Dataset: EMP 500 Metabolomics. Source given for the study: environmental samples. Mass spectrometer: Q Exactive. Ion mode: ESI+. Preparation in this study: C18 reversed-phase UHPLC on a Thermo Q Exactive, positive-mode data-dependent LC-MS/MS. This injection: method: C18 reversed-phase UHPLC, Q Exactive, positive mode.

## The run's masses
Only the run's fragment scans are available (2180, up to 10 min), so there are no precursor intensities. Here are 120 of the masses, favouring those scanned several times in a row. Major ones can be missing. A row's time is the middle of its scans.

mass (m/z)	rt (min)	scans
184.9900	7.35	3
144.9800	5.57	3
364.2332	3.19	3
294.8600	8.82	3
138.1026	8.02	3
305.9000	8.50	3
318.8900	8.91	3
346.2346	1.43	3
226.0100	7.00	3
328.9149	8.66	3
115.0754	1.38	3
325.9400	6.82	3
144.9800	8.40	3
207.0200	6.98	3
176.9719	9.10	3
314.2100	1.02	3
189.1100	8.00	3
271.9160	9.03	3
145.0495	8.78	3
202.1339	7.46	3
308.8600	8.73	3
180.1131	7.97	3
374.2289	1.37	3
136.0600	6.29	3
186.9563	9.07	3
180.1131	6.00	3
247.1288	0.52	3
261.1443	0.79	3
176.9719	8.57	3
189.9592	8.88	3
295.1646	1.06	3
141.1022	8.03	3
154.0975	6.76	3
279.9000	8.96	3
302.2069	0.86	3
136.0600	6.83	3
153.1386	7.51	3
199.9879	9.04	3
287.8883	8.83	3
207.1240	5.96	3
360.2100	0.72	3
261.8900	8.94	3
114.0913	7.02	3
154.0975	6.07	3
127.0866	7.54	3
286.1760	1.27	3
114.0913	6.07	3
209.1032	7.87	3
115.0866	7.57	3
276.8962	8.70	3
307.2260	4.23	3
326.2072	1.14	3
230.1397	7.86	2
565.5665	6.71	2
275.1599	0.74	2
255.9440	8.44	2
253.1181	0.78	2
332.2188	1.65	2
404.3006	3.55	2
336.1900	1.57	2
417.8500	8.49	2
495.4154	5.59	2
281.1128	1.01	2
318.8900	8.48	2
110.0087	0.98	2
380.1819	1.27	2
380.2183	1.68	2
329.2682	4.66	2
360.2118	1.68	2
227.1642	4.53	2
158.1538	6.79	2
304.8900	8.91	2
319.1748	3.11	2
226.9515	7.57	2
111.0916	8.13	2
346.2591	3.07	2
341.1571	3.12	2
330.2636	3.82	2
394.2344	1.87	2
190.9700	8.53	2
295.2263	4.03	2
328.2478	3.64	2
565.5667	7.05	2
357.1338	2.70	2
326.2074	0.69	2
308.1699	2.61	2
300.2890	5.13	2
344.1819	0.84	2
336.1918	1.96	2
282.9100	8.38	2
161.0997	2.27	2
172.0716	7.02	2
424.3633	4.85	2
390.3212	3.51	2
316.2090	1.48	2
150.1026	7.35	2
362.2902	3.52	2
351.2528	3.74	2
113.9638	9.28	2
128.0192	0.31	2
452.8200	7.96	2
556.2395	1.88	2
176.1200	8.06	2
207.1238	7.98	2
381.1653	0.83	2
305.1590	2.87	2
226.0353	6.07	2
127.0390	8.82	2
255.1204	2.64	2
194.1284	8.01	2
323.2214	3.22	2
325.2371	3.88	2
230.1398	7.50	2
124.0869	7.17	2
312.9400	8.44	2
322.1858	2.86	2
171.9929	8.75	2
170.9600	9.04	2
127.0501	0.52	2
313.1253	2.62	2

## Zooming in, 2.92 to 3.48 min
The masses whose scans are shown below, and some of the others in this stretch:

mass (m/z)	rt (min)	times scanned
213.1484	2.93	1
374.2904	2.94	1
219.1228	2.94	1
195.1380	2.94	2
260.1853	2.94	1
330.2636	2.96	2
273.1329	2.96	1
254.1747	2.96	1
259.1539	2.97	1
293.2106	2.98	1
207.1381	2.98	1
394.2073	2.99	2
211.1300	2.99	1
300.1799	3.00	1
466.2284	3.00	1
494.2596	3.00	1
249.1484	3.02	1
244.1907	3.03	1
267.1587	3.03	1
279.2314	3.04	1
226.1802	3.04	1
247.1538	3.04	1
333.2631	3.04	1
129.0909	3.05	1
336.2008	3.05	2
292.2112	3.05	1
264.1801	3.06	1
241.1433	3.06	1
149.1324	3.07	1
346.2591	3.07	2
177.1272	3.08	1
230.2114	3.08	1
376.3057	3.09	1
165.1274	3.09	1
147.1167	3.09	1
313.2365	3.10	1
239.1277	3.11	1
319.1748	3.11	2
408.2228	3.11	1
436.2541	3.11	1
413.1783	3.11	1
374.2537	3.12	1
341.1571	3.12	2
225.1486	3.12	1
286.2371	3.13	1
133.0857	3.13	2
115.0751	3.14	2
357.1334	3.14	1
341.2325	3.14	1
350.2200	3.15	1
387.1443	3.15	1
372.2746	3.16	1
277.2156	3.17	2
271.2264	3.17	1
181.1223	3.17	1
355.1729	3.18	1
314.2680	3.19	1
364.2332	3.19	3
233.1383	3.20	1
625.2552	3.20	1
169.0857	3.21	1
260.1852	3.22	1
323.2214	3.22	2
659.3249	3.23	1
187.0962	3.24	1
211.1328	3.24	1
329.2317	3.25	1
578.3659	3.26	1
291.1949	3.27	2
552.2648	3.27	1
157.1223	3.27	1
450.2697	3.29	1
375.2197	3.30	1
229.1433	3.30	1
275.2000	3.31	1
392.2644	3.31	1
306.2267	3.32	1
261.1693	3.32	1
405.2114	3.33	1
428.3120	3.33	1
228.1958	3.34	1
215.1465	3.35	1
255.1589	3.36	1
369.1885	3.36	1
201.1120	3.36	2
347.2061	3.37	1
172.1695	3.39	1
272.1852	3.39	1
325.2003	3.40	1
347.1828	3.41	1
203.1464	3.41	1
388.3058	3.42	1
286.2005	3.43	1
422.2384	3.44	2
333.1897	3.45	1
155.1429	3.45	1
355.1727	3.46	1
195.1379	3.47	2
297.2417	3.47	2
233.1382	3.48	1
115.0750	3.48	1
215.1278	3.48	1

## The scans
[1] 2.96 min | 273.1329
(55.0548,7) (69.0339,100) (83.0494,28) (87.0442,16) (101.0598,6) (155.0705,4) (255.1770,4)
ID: Ion C13H21O6+, likely [M+H]+ of C13H20O6; structure open.
Ranked candidates for C13H20O6 [M+H]+: CC1CCC(=O)OC(C)CC(=O)OC(C)CC(=O)O1 (in silico): 0.15; CC1CC(=O)OC(CCCC2OC(=O)CC(C)O2)O1: 0.11; CCC1CC(=O)OC(C)CC(=O)OC(C)CC(=O)O1: 0.05; C=C(C)C(=O)OCC(CO)(CO)COC(=O)C(=C)C: 0.04; not listed: 0.65

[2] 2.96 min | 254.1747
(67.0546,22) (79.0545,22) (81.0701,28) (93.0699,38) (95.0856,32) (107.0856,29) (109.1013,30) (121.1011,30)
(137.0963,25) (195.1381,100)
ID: Ion formula C14H24NO3+; adduct and structure open.

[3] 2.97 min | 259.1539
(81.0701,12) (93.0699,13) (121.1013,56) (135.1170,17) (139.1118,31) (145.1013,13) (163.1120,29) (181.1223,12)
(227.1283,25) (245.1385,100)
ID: Ion C13H23O5+, likely [M+H]+ of C13H22O5; structure open.

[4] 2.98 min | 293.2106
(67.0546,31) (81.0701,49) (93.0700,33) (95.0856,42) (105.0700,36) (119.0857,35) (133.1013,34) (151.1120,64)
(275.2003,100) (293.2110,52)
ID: Ion formula C18H29O3+; adduct and structure open. Likely class: Fatty Acyls.

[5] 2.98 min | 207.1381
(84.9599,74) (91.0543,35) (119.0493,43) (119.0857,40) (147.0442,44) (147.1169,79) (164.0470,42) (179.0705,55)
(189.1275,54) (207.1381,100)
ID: Ion formula C13H19O2+; adduct and structure open.
Ranked candidates for C13H18O2 [M+H]+: CC1=CCC2(O1)C(C)=CC(=O)CC2(C)C: 0.13; CC1=CC2=CCC(C)(C)C2(O)CC(=O)C1: 0.06; 4a-hydroxy-4,4,7-trimethyl-5,6-dihydro-3H-naphthalen-2-one, CC1=CC2=CC(=O)CC(C)(C)C2(O)CC1: 0.04; not listed: 0.77

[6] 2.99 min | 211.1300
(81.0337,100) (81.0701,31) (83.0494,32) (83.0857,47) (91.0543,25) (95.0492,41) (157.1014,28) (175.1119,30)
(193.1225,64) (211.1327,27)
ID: Ion formula C12H19O3+; adduct and structure open.

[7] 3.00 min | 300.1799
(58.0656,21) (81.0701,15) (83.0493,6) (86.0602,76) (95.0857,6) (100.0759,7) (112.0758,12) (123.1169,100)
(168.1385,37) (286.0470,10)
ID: Ion formula C15H26NO5+; adduct and structure open.

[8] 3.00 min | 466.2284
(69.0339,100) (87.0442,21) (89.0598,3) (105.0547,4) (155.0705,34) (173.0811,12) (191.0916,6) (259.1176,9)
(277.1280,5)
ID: [M+NH4]+ of C20H32O11; best candidate, uncertain: CC(O)CC(=O)OC(C)CC(=O)OC(C)CC(=O)OC(C)CC(=O)OC(C)CC(=O)O. Likely class: Carboxylic acids and derivatives.
Ranked candidates for C20H32O11 [M+NH4]+: CC(O)CC(=O)OC(C)CC(=O)OC(C)CC(=O)OC(C)CC(=O)OC(C)CC(=O)O: 0.68; not listed: 0.32

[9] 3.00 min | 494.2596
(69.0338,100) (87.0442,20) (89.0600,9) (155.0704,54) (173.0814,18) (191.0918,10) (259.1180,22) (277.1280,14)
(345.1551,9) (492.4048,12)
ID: Ion C22H40NO11+, likely [M+NH4]+ of C22H36O11; structure open. Likely class: Carboxylic acids and derivatives.
Ranked candidates for C22H36O11 [M+NH4]+: CCOC(=O)CC(C)OC(=O)CC(C)OC(=O)CC(C)OC(=O)CC(C)OC(=O)CC(C)O (in silico): 0.19; not listed: 0.81

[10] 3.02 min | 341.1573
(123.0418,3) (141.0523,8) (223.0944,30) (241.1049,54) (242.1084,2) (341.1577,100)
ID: Ion C15H26NaO7+, likely [M+Na]+ of C15H26O7; structure open.

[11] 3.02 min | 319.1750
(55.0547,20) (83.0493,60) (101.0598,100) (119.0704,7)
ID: Comes out with scan 10, and the two masses fit one molecule, C15H26O7, as [M+Na]+ there and [M+H]+ here. So this ion is probably C15H27O7+.

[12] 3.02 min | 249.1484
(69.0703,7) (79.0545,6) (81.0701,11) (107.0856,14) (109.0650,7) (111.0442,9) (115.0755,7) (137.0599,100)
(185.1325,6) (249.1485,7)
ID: Ion formula C15H21O3+; adduct and structure open.

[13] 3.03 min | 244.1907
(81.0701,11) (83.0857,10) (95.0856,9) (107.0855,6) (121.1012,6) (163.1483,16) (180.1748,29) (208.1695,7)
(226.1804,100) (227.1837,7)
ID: Ion C13H26NO3+, likely [M+H]+ of C13H25NO3; structure open. Likely class: Fatty Acyls.
Ranked candidates for C13H25NO3 [M+H]+: 13-amino-13-oxotridecanoic acid, NC(=O)CCCCCCCCCCCC(=O)O (in silico): 0.21; not listed: 0.79

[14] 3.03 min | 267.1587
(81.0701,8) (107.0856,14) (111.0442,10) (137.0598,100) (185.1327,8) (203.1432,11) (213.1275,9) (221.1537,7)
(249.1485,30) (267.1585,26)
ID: Ion formula C15H23O4+; adduct and structure open.

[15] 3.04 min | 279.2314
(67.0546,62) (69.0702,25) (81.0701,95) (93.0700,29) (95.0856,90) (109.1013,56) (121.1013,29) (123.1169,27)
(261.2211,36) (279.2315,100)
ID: Ion formula C18H31O2+; adduct and structure open. Likely class: Fatty Acyls.

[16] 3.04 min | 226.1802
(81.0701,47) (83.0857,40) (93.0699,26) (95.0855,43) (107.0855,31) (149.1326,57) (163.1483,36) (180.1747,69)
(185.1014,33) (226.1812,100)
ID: Appears at about the same time as scan 13, and the two masses fit one molecule, C13H25NO3, as [M+H]+ there and [M+H-H2O]+ here. That would make the ion C13H24NO2+.

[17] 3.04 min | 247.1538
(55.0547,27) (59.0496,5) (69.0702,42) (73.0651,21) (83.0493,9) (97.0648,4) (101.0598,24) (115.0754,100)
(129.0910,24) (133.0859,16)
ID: Ion C12H23O5+, likely [M+H]+ of C12H22O5; structure open.

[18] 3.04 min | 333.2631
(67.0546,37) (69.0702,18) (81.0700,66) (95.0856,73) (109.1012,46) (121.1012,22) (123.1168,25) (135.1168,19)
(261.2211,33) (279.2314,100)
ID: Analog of 13,14-dihydro Prostaglandin F1-alpha (CCCCCC(O)CCC1C(O)CC(O)C1CCCCCCC(=O)O); mass difference -26.0157, -C2H2. That gives C18H36O5 ([M+H]+). Reads as C2H2 fewer. The formula is firmer than the structure.

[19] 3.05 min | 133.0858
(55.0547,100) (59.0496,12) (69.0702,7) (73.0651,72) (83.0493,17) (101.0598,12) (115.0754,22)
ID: Ion formula C6H13O3+; adduct and structure open.

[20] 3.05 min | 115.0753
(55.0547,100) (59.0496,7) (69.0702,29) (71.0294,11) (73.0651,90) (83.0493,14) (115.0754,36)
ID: Ion formula C6H11O2+; adduct and structure open.

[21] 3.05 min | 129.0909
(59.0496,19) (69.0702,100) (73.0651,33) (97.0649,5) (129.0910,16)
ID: Ion C7H13O2+, likely [M+H]+ of C7H12O2; structure open.

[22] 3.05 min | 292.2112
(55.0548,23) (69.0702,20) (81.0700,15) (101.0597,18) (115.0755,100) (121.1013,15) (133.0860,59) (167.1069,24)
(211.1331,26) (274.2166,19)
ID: Ion C14H30NO5+, likely [M+NH4]+ of C14H26O5; structure open.

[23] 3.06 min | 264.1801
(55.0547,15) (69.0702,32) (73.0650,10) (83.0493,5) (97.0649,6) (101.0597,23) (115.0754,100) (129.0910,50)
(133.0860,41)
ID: Appears at about the same time as scan 17, and together they fit one molecule, C12H22O5, as [M+H]+ there and [M+NH4]+ here. The ion is then C12H26NO5+.

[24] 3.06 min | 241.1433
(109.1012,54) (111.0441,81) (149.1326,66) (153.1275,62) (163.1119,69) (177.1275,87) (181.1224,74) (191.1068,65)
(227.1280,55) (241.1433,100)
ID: Ion formula C13H21O4+; adduct and structure open.
Ranked candidates for C13H20O4 [M+H]+: methyl 7-(3-hydroxy-5-oxocyclopenten-1-yl)heptanoate, COC(=O)CCCCCCC1=CC(O)CC1=O: 0.09; methyl 7-(2,5-dioxocyclopentyl)heptanoate, COC(=O)CCCCCCC1C(=O)CCC1=O: 0.09; methyl 7-(2-methyl-5-oxo-2H-furan-4-yl)heptanoate, COC(=O)CCCCCCC1=CC(C)OC1=O: 0.04; methyl 7-(4-hydroxy-5-oxocyclopenten-1-yl)heptanoate, COC(=O)CCCCCCC1=CCC(O)C1=O: 0.04; not listed: 0.74

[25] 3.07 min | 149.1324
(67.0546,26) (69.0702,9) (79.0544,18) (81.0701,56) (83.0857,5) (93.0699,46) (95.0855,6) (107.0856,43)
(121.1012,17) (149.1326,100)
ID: Ion formula C11H17+; adduct and structure open.

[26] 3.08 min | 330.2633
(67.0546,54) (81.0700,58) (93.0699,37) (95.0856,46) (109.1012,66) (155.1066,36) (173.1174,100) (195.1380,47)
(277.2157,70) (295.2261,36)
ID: Ion C18H36NO4+, likely [M+NH4]+ of C18H32O4; structure open.

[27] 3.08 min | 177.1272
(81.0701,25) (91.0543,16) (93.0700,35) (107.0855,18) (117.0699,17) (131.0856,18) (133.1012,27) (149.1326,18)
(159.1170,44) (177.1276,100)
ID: Ion formula C12H17O+; adduct and structure open.

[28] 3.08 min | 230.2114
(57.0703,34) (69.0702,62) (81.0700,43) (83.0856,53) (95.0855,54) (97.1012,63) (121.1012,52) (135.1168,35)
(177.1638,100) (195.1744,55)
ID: Ion formula C13H28NO2+; adduct and structure open. Likely class: Fatty Acyls.

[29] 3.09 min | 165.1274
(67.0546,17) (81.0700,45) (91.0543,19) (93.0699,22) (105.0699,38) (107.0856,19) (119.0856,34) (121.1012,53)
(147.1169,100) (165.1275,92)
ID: Ion formula C11H17O+; adduct and structure open. Likely class: Organooxygen compounds.

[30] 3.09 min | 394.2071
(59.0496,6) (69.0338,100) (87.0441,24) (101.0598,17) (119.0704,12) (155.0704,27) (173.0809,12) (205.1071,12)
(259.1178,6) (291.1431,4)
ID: Ion C17H32NO9+, likely [M+NH4]+ of C17H28O9; structure open. Likely class: Carboxylic acids and derivatives.
Ranked candidates for C17H28O9 [M+NH4]+: COC(=O)CC(C)OC(=O)CC(C)OC(=O)CC(C)OC(=O)CC(C)O (in silico): 0.18; not listed: 0.82

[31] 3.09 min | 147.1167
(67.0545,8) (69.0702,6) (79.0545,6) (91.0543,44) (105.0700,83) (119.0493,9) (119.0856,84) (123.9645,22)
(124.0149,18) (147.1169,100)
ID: Ion formula C11H15+; adduct and structure open.

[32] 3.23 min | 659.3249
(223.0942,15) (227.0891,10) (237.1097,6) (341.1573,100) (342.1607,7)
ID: Ion C30H52NaO14+, likely [2M+Na]+ of C15H26O7; structure open. Another ion of the same compound would help confirm this.

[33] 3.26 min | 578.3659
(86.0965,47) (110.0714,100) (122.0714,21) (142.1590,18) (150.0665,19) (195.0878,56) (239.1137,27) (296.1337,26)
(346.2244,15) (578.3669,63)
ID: Ion formula C28H48N7O6+; adduct and structure open.

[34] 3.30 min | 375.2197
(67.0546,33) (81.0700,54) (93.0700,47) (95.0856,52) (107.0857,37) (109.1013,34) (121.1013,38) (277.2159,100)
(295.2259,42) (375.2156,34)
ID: Small ions: 121.1013 C9H13+, 107.0857 C8H11+, 95.0856 C7H11+, 93.0700 C7H9+, 81.0700 C6H9+. Candidate ion formulas, none certain: C19H35O5S+ 0.33.

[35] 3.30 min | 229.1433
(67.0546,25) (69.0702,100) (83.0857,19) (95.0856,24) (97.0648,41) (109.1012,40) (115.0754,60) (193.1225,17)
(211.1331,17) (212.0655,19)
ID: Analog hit: 10-Hydroxydecanoic acid | O=C(O)CCCCCCCCCO | [M+H-H2O]+ | delta +58.0055 | +C2H2O2. That gives C12H21O4+. Treat the relationship as a lead only.

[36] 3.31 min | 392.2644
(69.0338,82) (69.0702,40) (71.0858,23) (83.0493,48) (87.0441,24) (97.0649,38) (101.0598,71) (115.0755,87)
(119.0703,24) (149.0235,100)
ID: Ion C19H38NO7+, likely [M+NH4]+ of C19H34O7; structure open.

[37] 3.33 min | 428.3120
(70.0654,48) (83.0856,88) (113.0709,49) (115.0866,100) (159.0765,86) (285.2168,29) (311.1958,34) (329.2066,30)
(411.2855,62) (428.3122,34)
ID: Ion C22H42N3O5+, likely [M+H]+ of C22H41N3O5; structure open. Likely class: Carboxylic acids and derivatives.

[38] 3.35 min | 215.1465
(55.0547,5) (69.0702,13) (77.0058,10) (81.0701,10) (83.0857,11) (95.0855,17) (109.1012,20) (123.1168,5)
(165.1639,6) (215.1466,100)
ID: Ion formula probably C12H23OS+.

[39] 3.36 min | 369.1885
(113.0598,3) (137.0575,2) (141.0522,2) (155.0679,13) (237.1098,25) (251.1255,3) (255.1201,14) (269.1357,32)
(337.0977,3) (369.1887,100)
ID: Ion C17H30NaO7+, likely [M+Na]+ of C17H30O7; structure open.

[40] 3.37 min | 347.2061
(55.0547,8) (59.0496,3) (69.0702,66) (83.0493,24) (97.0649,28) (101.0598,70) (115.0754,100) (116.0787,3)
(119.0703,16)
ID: Elutes with scan 39, and the two masses fit one molecule, C17H30O7, as [M+Na]+ there and [M+H]+ here. So this ion is probably C17H31O7+.

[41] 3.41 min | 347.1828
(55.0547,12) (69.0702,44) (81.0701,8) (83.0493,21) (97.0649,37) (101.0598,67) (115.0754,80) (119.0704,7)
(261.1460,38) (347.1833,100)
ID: Ion formula C18H28NaO5+; adduct and structure open. Another ion of the same compound would help confirm this.

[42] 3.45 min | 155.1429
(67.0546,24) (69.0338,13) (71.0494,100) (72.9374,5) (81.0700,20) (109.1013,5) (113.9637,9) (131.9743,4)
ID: Ion C10H19O+, likely [M+H]+ of C10H18O; structure open.
Ranked candidates for C10H18O [M+H]+: Linalool, C=CC(C)(O)CCC=C(C)C: 0.32; not listed: 0.68

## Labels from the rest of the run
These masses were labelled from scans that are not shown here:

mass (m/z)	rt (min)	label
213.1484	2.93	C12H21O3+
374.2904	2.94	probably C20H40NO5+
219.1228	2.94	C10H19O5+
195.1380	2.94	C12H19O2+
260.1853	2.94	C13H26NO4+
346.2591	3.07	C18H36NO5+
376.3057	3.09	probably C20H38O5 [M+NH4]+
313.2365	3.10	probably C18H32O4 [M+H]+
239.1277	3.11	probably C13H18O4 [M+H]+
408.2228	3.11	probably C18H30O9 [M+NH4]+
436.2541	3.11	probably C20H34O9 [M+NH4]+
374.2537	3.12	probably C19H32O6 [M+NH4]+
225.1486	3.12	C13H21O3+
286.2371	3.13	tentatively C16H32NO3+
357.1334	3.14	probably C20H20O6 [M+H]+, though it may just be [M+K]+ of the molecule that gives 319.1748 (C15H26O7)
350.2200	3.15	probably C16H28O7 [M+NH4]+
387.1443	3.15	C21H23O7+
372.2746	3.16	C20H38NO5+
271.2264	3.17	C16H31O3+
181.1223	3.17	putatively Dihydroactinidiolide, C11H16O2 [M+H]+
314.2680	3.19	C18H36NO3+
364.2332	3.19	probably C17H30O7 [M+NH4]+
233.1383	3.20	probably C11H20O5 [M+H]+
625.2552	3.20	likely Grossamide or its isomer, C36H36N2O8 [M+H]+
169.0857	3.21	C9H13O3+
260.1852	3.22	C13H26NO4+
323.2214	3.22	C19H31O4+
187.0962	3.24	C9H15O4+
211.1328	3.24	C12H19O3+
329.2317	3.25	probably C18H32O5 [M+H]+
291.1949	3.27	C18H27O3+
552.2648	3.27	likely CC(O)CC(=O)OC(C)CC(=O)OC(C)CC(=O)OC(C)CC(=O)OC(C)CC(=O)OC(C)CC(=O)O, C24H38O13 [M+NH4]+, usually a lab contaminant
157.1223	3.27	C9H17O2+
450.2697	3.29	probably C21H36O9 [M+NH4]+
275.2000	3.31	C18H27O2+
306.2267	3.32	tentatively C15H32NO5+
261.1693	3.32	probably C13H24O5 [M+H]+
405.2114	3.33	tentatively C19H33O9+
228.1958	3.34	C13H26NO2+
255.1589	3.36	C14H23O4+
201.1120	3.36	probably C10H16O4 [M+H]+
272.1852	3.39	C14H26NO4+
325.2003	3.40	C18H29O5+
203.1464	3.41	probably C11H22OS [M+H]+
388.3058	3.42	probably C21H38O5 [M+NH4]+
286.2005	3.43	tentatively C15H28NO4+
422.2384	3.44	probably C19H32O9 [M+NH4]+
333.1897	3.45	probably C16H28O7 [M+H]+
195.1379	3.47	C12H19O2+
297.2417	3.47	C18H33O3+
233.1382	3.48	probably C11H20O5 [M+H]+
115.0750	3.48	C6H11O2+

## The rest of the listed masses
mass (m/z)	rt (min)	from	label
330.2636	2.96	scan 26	probably C18H32O4 [M+NH4]+
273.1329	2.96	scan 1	probably C13H20O6 [M+H]+
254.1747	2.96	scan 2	C14H24NO3+
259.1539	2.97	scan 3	probably C13H22O5 [M+H]+
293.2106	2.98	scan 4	C18H29O3+
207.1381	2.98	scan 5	C13H19O2+
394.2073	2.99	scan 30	probably C17H28O9 [M+NH4]+
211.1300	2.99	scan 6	C12H19O3+
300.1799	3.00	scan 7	C15H26NO5+
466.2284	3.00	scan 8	tentatively CC(O)CC(=O)OC(C)CC(=O)OC(C)CC(=O)OC(C)CC(=O)OC(C)CC(=O)O, C20H32O11 [M+NH4]+
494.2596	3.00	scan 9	probably C22H36O11 [M+NH4]+
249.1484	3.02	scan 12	C15H21O3+
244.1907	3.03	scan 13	probably C13H25NO3 [M+H]+
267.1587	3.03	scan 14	C15H23O4+
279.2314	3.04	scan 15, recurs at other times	C18H31O2+ (perhaps background, or a peak's tail)
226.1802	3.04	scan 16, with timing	probably [M+H-H2O]+ of the molecule that gives 244.1907 (C13H25NO3)
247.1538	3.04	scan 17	probably C12H22O5 [M+H]+
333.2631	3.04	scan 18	probably C18H36O5 [M+H]+
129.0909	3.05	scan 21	probably C7H12O2 [M+H]+
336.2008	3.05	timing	probably [M+NH4]+ of the molecule that gives 319.1748 (C15H26O7)
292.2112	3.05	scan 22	probably C14H26O5 [M+NH4]+
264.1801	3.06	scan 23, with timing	probably [M+NH4]+ of the molecule that gives 247.1538 (C12H22O5)
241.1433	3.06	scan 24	C13H21O4+
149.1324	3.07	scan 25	C11H17+
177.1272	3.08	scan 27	C12H17O+
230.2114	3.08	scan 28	C13H28NO2+
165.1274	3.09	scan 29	C11H17O+
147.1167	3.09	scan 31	C11H15+
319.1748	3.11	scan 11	probably C15H26O7 [M+H]+
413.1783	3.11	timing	probably [M+Na]+ of the molecule that gives 408.2228 (C18H30O9)
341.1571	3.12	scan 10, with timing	probably [M+Na]+ of the molecule that gives 319.1748 (C15H26O7)
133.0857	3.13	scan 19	C6H13O3+
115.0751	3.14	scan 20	C6H11O2+
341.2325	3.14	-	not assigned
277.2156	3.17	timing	probably [M+H-2H2O]+ of the molecule that gives 313.2365 (C18H32O4)
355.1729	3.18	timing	probably [M+Na]+ of the molecule that gives 350.2200 (C16H28O7)
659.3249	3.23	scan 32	probably C15H26O7 [2M+Na]+
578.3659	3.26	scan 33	C28H48N7O6+
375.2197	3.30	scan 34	not assigned
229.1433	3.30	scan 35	C12H21O4+
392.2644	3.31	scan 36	probably C19H34O7 [M+NH4]+
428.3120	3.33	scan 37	probably C22H41N3O5 [M+H]+
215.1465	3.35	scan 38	tentatively C12H23OS+
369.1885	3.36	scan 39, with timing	probably [M+Na]+ of the molecule that gives 347.2061 (C17H30O7)
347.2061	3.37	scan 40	probably C17H30O7 [M+H]+
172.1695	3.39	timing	probably [M+NH4]+ of the molecule that gives 155.1429 (C10H18O)
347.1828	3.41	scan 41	probably C18H28NaO5+
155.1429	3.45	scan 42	probably C10H18O [M+H]+
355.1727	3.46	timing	probably [M+Na]+ of the molecule that gives 333.1897 (C16H28O7)
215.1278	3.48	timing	probably [M+H-H2O]+ of the molecule that gives 233.1382 (C11H20O5)

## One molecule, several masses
- At 3.03 min, 2 masses probably come from one molecule, C13H25NO3: 244.1907 [M+H]+ and 226.1802 [M+H-H2O]+.
- At 3.04 min, 2 masses probably come from one molecule, C12H22O5: 247.1538 [M+H]+ and 264.1801 [M+NH4]+.
- At 3.10 min, 2 masses probably come from one molecule, C18H32O4: 313.2365 [M+H]+ and 277.2156 [M+H-2H2O]+.
- At 3.11 min, 3 masses probably come from one molecule, C15H26O7: 319.1748 [M+H]+, 341.1571 [M+Na]+ and 336.2008 [M+NH4]+.
- At 3.11 min, 2 masses probably come from one molecule, C18H30O9: 408.2228 [M+NH4]+ and 413.1783 [M+Na]+.
- At 3.15 min, 2 masses probably come from one molecule, C16H28O7: 350.2200 [M+NH4]+ and 355.1729 [M+Na]+.
- At 3.37 min, 2 masses probably come from one molecule, C17H30O7: 347.2061 [M+H]+ and 369.1885 [M+Na]+.
- At 3.45 min, 2 masses probably come from one molecule, C16H28O7: 333.1897 [M+H]+ and 355.1727 [M+Na]+.
- At 3.45 min, 2 masses probably come from one molecule, C10H18O: 155.1429 [M+H]+ and 172.1695 [M+NH4]+.
- At 3.48 min, 2 masses probably come from one molecule, C11H20O5: 233.1382 [M+H]+ and 215.1278 [M+H-H2O]+.